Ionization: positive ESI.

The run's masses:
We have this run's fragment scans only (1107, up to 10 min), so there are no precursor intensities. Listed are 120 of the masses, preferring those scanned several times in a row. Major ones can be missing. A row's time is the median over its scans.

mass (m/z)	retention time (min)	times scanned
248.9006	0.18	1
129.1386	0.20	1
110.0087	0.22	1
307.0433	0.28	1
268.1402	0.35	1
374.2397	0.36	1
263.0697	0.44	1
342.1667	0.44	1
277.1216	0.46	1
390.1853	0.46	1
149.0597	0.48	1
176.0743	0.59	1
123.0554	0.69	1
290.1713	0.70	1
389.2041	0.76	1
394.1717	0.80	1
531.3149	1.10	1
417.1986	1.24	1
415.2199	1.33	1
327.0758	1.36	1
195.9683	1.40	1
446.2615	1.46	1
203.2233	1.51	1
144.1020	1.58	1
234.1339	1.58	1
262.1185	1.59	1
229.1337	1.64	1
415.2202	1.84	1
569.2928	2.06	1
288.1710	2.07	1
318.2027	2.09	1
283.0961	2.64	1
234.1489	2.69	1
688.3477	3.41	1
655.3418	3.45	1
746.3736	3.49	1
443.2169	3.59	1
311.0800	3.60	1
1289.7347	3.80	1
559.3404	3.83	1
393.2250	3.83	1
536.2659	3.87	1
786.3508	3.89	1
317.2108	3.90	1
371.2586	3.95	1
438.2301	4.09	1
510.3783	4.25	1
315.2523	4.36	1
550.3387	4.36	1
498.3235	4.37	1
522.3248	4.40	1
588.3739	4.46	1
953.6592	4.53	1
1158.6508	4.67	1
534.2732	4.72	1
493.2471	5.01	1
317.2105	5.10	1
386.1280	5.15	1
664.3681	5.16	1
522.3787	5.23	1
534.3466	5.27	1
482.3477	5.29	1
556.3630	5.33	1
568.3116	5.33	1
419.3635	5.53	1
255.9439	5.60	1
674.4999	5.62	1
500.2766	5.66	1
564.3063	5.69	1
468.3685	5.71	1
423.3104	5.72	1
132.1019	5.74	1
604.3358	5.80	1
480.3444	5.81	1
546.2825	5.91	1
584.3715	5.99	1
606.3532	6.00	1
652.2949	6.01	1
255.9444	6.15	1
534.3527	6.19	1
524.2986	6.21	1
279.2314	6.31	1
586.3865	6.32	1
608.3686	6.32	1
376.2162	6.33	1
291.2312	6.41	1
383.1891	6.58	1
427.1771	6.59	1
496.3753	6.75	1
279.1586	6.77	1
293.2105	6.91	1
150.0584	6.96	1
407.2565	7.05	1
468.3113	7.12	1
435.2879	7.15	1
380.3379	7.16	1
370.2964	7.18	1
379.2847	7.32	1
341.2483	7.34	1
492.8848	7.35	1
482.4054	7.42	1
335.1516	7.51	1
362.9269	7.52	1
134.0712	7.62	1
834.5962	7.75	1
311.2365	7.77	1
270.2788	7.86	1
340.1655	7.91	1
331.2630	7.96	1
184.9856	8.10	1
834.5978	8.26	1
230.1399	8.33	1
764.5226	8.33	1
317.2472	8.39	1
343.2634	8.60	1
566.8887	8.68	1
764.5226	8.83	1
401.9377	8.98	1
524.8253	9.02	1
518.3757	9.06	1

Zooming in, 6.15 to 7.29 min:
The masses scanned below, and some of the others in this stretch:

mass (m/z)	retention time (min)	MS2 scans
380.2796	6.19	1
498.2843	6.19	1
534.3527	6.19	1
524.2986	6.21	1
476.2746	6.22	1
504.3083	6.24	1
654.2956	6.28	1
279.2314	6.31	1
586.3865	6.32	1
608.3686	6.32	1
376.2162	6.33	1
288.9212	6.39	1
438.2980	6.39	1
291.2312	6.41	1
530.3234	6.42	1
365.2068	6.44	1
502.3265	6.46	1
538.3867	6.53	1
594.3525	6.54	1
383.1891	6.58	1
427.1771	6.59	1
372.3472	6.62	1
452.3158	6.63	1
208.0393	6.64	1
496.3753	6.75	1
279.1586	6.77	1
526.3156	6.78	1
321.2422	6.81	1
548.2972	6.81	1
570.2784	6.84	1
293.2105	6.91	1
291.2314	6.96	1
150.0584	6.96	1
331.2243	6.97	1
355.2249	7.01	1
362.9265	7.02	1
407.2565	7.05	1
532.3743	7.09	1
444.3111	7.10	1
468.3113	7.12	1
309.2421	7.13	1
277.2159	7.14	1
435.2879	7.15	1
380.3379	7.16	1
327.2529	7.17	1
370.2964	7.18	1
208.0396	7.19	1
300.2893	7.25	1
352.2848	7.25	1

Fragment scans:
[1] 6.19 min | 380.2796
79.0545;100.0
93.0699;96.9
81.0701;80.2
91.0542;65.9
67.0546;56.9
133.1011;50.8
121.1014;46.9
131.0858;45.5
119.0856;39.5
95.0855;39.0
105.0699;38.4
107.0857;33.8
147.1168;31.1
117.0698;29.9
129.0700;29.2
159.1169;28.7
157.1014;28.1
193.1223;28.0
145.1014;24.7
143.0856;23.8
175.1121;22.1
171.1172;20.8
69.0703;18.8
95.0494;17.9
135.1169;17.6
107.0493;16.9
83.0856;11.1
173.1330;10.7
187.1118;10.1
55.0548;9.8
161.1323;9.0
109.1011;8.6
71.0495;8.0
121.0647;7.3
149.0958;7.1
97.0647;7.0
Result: C22H38NO4+; most likely C22H34O4 as [M+NH4]+. No structure assigned. Estimated probability 0.88.
Peak assignments:
  55.0548 C4H7+
  67.0546 C5H7+
  69.0703 C5H9+
  71.0495 C4H7O+
  79.0545 C6H7+
  81.0701 C6H9+
  83.0856 C6H11+
  91.0542 C7H7+
  93.0699 C7H9+
  95.0494 C6H7O+
  95.0855 C7H11+
  97.0647 C6H9O+
  105.0699 C8H9+
  107.0493 C7H7O+
  107.0857 C8H11+
  109.1011 C8H13+
  117.0698 C9H9+
  119.0856 C9H11+
  121.0647 C8H9O+
  121.1014 C9H13+
  129.0700 C10H9+
  131.0858 C10H11+
  133.1011 C10H13+
  135.1169 C10H15+
  143.0856 C11H11+
  145.1014 C11H13+
  147.1168 C11H15+
  149.0958 C10H13O+
  157.1014 C12H13+
  159.1169 C12H15+
  161.1323 C12H17+
  171.1172 C13H15+
  173.1330 C13H17+
  175.1121 C12H15O+
  187.1118 C13H15O+
  193.1223 C12H17O2+

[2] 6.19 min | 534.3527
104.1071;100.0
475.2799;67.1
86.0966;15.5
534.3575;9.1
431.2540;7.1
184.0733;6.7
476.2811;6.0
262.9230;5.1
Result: C25H54NNaO7P+; most likely C25H54NO7P as [M+Na]+. No structure assigned. Estimated probability 0.98. Class: Glycerophospholipids.
Peak assignments:
  86.0966 C5H12N+
  104.1071 C5H14NO+
  431.2540 C20H41NaO6P+
  475.2799 C22H45NaO7P+ loss of C3H9N
  534.3575 C25H54NNaO7P+ (precursor)

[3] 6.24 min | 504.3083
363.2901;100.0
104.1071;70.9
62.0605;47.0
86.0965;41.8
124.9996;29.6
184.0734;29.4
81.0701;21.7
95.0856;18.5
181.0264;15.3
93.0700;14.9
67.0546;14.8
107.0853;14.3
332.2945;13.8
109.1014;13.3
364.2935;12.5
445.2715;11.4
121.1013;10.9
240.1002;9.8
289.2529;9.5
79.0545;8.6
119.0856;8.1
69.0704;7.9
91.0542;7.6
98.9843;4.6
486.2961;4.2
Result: Ion formula C25H47NO7P+; adduct and structure open. Estimated probability 1.00. Class: Glycerophospholipids.
Peak assignments:
  62.0605 C2H8NO+
  67.0546 C5H7+
  69.0704 C5H9+
  79.0545 C6H7+
  81.0701 C6H9+
  86.0965 C5H12N+
  91.0542 C7H7+
  93.0700 C7H9+
  95.0856 C7H11+
  98.9843 H4O4P+
  104.1071 C5H14NO+
  107.0853 C8H11+
  109.1014 C8H13+
  119.0856 C9H11+
  121.1013 C9H13+
  124.9996 C2H6O4P+
  181.0264 C5H10O5P+
  184.0734 C5H15NO4P+
  240.1002 C8H19NO5P+
  289.2529 C20H33O+
  332.2945 C22H38NO+
  363.2901 C23H39O3+
  445.2715 C23H42O6P+ loss of C2H5NO

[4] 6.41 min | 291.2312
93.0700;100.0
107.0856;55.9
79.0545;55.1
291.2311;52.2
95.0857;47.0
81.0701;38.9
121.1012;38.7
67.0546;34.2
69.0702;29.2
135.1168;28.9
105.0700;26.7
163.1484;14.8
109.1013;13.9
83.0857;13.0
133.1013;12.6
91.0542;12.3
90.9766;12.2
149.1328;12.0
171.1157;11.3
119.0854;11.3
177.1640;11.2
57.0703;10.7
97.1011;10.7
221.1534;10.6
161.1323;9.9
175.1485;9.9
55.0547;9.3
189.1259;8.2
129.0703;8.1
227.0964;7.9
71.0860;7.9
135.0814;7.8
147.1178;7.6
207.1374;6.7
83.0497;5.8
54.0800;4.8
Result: Ion formula C19H31O2+; adduct and structure open. Estimated probability 1.00. Class: Fatty Acyls.
Peak assignments:
  55.0547 C4H7+
  57.0703 C4H9+
  67.0546 C5H7+
  69.0702 C5H9+
  71.0860 C5H11+
  79.0545 C6H7+
  81.0701 C6H9+
  83.0497 C5H7O+
  83.0857 C6H11+
  91.0542 C7H7+
  93.0700 C7H9+
  95.0857 C7H11+
  97.1011 C7H13+
  105.0700 C8H9+
  107.0856 C8H11+
  109.1013 C8H13+
  119.0854 C9H11+
  121.1012 C9H13+
  129.0703 C10H9+
  133.1013 C10H13+
  135.0814 C9H11O+
  135.1168 C10H15+
  147.1178 C11H15+
  149.1328 C11H17+
  161.1323 C12H17+
  163.1484 C12H19+
  175.1485 C13H19+
  177.1640 C13H21+
  207.1374 C13H19O2+ loss of C6H12
  221.1534 C14H21O2+ loss of C5H10
  291.2311 C19H31O2+ (precursor)

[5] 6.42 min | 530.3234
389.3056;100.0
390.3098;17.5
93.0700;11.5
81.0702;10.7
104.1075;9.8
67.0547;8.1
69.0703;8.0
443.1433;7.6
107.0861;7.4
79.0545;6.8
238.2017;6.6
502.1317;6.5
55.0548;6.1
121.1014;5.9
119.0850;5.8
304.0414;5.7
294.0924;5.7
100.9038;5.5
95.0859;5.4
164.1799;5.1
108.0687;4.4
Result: [M+H]+ of LPE 22:4, C27H48NO7P (rule-based lipid annotation).
Peak assignments:
  55.0548 C4H7+
  67.0547 C5H7+
  69.0703 C5H9+
  79.0545 C6H7+
  81.0702 C6H9+
  93.0700 C7H9+
  95.0859 C7H11+
  107.0861 C8H11+
  119.0850 C9H11+
  121.1014 C9H13+
  389.3056 C25H41O3+

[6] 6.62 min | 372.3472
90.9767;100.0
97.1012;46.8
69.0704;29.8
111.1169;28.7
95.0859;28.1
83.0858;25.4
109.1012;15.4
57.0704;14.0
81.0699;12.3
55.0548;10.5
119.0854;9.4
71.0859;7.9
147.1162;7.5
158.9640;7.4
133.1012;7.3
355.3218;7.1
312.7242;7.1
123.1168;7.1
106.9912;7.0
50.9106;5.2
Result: C22H46NO3+; most likely C22H42O3 as [M+NH4]+. No structure assigned. Estimated probability 0.96.
Peak assignments:
  55.0548 C4H7+
  57.0704 C4H9+
  69.0704 C5H9+
  71.0859 C5H11+
  81.0699 C6H9+
  83.0858 C6H11+
  95.0859 C7H11+
  97.1012 C7H13+
  109.1012 C8H13+
  111.1169 C8H15+
  119.0854 C9H11+
  123.1168 C9H15+
  133.1012 C10H13+
  147.1162 C11H15+
  355.3218 C22H43O3+ loss of NH3

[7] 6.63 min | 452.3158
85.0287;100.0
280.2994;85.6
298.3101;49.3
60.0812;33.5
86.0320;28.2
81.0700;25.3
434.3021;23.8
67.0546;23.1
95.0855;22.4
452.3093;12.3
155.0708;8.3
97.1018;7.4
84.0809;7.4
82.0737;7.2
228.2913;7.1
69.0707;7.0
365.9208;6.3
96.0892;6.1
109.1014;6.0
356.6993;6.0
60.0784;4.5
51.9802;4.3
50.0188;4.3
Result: Formula only (level 4): C29H41NO3, [M+H]+.
Peak assignments:
  60.0812 C3H10N+
  67.0546 C5H7+
  69.0707 C5H9+
  81.0700 C6H9+
  84.0809 C5H10N+
  85.0287 C4H5O2+
  95.0855 C7H11+
  97.1018 C7H13+
  109.1014 C8H13+
  155.0708 C8H11O3+

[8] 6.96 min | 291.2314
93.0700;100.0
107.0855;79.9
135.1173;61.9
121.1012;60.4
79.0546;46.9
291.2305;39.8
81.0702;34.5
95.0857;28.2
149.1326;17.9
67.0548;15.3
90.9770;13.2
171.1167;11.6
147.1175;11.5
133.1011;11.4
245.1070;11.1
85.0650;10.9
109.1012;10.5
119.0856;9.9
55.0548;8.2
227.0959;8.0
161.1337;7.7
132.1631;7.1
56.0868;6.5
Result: Ion formula C19H31O2+; adduct and structure open. Estimated probability 1.00. Class: Fatty Acyls.
Peak assignments:
  55.0548 C4H7+
  67.0548 C5H7+
  79.0546 C6H7+
  81.0702 C6H9+
  85.0650 C5H9O+
  93.0700 C7H9+
  95.0857 C7H11+
  107.0855 C8H11+
  109.1012 C8H13+
  119.0856 C9H11+
  121.1012 C9H13+
  133.1011 C10H13+
  135.1173 C10H15+
  147.1175 C11H15+
  149.1326 C11H17+
  291.2305 C19H31O2+ (precursor)

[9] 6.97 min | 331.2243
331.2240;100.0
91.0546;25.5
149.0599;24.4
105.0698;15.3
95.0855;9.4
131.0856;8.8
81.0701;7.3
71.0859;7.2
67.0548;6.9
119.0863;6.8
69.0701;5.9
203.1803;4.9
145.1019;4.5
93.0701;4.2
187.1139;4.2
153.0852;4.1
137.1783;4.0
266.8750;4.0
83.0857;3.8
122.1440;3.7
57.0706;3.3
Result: Ion formula C19H32NaO3+; adduct and structure open. This ion alone may not settle the call. Estimated probability 0.93.
Peak assignments:
  57.0706 C4H9+
  67.0548 C5H7+
  69.0701 C5H9+
  71.0859 C5H11+
  81.0701 C6H9+
  83.0857 C6H11+
  91.0546 C7H7+
  93.0701 C7H9+
  95.0855 C7H11+
  105.0698 C8H9+
  119.0863 C9H11+
  131.0856 C10H11+
  145.1019 C11H13+
  149.0599 C9H9O2+
  203.1803 C15H23+
  331.2240 C19H32NaO3+ (precursor)

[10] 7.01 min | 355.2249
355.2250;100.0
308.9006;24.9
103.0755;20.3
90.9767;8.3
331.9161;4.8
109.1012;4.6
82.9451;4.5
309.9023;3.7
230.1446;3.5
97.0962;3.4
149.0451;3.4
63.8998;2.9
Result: By mass alone: 109.1012 C8H13+, 103.0755 C5H11O2+.

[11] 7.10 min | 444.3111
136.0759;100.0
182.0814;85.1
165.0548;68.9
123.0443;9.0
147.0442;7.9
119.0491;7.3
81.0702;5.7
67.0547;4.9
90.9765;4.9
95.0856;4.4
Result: [M+H]+ of FA 18:2 amide of tyrosine, C27H41NO4; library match, given at the level the spectrum supports. Compound class: N-acyl amide.
Peak assignments:
  81.0702 C6H9+
  95.0856 C7H11+
  119.0491 C8H7O+
  123.0443 C7H7O2+
  136.0759 C8H10NO+
  147.0442 C9H7O2+
  165.0548 C9H9O3+
  182.0814 C9H12NO3+

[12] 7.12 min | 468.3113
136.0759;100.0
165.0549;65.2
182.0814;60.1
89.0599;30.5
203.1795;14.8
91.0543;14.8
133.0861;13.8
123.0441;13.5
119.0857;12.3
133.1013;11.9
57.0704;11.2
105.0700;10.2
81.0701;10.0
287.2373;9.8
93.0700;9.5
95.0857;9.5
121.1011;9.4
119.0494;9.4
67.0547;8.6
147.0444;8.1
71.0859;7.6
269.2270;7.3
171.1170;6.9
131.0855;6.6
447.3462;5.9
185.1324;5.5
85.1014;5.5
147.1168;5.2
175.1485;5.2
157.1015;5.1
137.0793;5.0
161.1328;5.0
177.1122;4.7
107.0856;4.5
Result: C29H41NO4, seen as [M+H]+: FA 20:4 amide of tyrosine. (N-acyl amide).
Peak assignments:
  57.0704 C4H9+
  67.0547 C5H7+
  71.0859 C5H11+
  81.0701 C6H9+
  85.1014 C6H13+
  91.0543 C7H7+
  93.0700 C7H9+
  95.0857 C7H11+
  105.0700 C8H9+
  107.0856 C8H11+
  119.0494 C8H7O+
  119.0857 C9H11+
  121.1011 C9H13+
  123.0441 C7H7O2+
  131.0855 C10H11+
  133.1013 C10H13+
  136.0759 C8H10NO+
  147.0444 C9H7O2+
  147.1168 C11H15+
  157.1015 C12H13+
  161.1328 C12H17+
  165.0549 C9H9O3+
  171.1170 C13H15+
  175.1485 C13H19+
  182.0814 C9H12NO3+
  185.1324 C14H17+
  203.1795 C15H23+
  269.2270 C20H29+
  287.2373 C20H31O+

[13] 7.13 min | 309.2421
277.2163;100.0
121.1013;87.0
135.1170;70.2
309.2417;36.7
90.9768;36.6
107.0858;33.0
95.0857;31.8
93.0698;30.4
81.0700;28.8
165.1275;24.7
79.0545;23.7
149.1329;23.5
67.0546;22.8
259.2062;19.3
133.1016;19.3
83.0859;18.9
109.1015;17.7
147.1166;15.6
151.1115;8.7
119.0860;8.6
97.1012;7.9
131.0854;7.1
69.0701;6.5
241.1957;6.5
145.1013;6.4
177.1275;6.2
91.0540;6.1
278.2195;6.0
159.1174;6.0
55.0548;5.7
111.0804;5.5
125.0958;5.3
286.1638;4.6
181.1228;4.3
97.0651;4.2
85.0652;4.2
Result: Ion formula C19H33O3+; adduct and structure open. Estimated probability 1.00. Class: Fatty Acyls.
Peak assignments:
  55.0548 C4H7+
  67.0546 C5H7+
  69.0701 C5H9+
  79.0545 C6H7+
  81.0700 C6H9+
  83.0859 C6H11+
  85.0652 C5H9O+
  91.0540 C7H7+
  93.0698 C7H9+
  95.0857 C7H11+
  97.0651 C6H9O+
  97.1012 C7H13+
  107.0858 C8H11+
  109.1015 C8H13+
  111.0804 C7H11O+
  119.0860 C9H11+
  121.1013 C9H13+
  125.0958 C8H13O+
  131.0854 C10H11+
  133.1016 C10H13+
  135.1170 C10H15+
  145.1013 C11H13+
  147.1166 C11H15+
  149.1329 C11H17+
  151.1115 C10H15O+
  159.1174 C12H15+
  165.1275 C11H17O+
  177.1275 C12H17O+
  181.1228 C11H17O2+
  241.1957 C18H25+
  259.2062 C18H27O+
  277.2163 C18H29O2+ loss of CH4O
  309.2417 C19H33O3+ (precursor)

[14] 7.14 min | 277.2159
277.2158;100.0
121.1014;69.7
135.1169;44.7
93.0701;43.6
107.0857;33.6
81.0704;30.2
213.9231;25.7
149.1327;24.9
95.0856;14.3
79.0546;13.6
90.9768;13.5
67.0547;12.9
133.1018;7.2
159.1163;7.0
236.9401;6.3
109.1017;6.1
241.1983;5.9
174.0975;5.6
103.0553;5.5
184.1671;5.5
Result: Ion formula C18H29O2+; adduct and structure open. Estimated probability 1.00. Class: Fatty Acyls.
Peak assignments:
  67.0547 C5H7+
  79.0546 C6H7+
  81.0704 C6H9+
  93.0701 C7H9+
  95.0856 C7H11+
  103.0553 C8H7+
  107.0857 C8H11+
  109.1017 C8H13+
  121.1014 C9H13+
  133.1018 C10H13+
  135.1169 C10H15+
  149.1327 C11H17+
  159.1163 C12H15+
  277.2158 C18H29O2+ (precursor)

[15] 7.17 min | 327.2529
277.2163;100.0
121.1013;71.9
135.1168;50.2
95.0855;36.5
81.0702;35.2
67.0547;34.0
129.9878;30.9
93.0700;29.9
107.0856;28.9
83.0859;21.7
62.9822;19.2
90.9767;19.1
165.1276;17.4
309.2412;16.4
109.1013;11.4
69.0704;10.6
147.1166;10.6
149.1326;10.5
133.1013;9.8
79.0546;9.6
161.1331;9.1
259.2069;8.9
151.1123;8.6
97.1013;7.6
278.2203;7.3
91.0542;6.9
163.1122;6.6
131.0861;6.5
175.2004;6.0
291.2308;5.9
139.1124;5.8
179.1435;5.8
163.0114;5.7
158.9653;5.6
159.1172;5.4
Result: Ion formula C19H35O4+; adduct and structure open. Estimated probability 1.00.
Peak assignments:
  67.0547 C5H7+
  69.0704 C5H9+
  79.0546 C6H7+
  81.0702 C6H9+
  83.0859 C6H11+
  91.0542 C7H7+
  93.0700 C7H9+
  95.0855 C7H11+
  97.1013 C7H13+
  107.0856 C8H11+
  109.1013 C8H13+
  121.1013 C9H13+
  131.0861 C10H11+
  133.1013 C10H13+
  135.1168 C10H15+
  139.1124 C9H15O+
  147.1166 C11H15+
  149.1326 C11H17+
  151.1123 C10H15O+
  159.1172 C12H15+
  161.1331 C12H17+
  163.1122 C11H15O+
  165.1276 C11H17O+
  179.1435 C12H19O+
  259.2069 C18H27O+
  277.2163 C18H29O2+
  291.2308 C19H31O2+ loss of 2 H2O

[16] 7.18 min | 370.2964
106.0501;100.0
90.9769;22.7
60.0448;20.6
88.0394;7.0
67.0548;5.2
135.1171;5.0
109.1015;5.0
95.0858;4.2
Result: Ion formula C21H40NO4+; adduct and structure open. Estimated probability 1.00. Class: Carboxylic acids and derivatives.
Peak assignments:
  60.0448 C2H6NO+
  67.0548 C5H7+
  88.0394 C3H6NO2+
  95.0858 C7H11+
  106.0501 C3H8NO3+
  109.1015 C8H13+
  135.1171 C10H15+

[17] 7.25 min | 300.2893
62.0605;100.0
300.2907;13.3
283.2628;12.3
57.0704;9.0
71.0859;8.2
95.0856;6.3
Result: Level 2: Palmitoylethanolamide | C18H37NO2 | [M+H]+ | C(CCCCCCCCCCC)CCCC(=O)NCCO In shorthand, NAE 16:0. The spectrum does not place double bonds or branches. Class: Carboximidic acids and derivatives.
Peak assignments:
  57.0704 C4H9+
  62.0605 C2H8NO+
  71.0859 C5H11+
  95.0856 C7H11+
  283.2628 C18H35O2+ loss of NH3
  300.2907 C18H38NO2+ (precursor)

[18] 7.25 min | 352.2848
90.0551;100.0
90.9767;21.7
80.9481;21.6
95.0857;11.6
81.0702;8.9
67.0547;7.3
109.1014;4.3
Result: Tentative: FA 18:2 amide of alanine (C21H37NO3, [M+H]+). (N-acyl amide).
Peak assignments:
  67.0547 C5H7+
  81.0702 C6H9+
  90.0551 C3H8NO2+
  95.0857 C7H11+
  109.1014 C8H13+

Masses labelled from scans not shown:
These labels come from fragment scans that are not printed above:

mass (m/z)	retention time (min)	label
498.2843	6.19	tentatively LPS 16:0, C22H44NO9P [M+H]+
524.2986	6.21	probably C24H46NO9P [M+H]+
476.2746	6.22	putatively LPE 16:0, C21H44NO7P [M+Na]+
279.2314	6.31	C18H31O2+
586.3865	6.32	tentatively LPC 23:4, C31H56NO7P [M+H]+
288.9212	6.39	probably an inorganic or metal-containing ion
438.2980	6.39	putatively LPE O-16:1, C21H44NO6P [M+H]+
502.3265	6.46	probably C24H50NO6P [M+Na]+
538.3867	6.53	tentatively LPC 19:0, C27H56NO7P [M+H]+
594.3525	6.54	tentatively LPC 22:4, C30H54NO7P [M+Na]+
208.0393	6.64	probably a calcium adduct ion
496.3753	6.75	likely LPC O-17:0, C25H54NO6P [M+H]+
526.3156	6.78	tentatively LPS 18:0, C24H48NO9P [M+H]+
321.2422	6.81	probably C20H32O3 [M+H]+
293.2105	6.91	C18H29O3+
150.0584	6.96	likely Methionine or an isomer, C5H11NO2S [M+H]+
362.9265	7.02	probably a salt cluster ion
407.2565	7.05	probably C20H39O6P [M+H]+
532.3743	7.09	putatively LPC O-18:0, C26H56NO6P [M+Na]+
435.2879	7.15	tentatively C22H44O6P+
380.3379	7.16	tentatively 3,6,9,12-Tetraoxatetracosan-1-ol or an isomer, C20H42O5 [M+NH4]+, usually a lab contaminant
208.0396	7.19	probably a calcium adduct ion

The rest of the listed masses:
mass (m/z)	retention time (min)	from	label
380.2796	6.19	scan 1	probably C22H34O4 [M+NH4]+
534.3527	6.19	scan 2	probably C25H54NO7P [M+Na]+
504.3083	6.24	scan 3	C25H47NO7P+
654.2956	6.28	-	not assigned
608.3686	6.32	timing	probably [M+Na]+ of the molecule that gives 586.3865 (tentatively LPC 23:4)
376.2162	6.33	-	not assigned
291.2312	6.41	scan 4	C19H31O2+
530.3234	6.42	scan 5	LPE 22:4, C27H48NO7P [M+H]+
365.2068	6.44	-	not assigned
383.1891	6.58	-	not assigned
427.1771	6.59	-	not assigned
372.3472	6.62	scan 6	probably C22H42O3 [M+NH4]+
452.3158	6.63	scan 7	probably C29H41NO3 [M+H]+
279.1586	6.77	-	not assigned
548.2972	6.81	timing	probably [M+Na]+ of the molecule that gives 526.3156 (tentatively LPS 18:0)
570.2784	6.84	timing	probably [M+2Na-H]+ of the molecule that gives 526.3156 (tentatively LPS 18:0)
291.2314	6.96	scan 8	C19H31O2+
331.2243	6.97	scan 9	probably C19H32NaO3+
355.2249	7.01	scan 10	not assigned
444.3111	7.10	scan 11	putatively FA 18:2 amide of tyrosine, C27H41NO4 [M+H]+
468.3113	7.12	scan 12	putatively FA 20:4 amide of tyrosine, C29H41NO4 [M+H]+
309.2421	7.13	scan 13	C19H33O3+
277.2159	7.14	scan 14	C18H29O2+
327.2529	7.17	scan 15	C19H35O4+
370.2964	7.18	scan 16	C21H40NO4+
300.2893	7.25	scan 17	putatively Palmitoylethanolamide or an isomer, C18H37NO2 [M+H]+
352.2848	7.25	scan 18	tentatively FA 18:2 amide of alanine or an isomer, C21H37NO3 [M+H]+

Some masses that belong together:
- At 6.32 min, 2 masses probably come from one molecule, tentatively LPC 23:4 (C31H56NO7P): 586.3865 [M+H]+ and 608.3686 [M+Na]+.
- At 6.78 min, 3 masses probably come from one molecule, tentatively LPS 18:0 (C24H48NO9P): 526.3156 [M+H]+, 548.2972 [M+Na]+ and 570.2784 [M+2Na-H]+.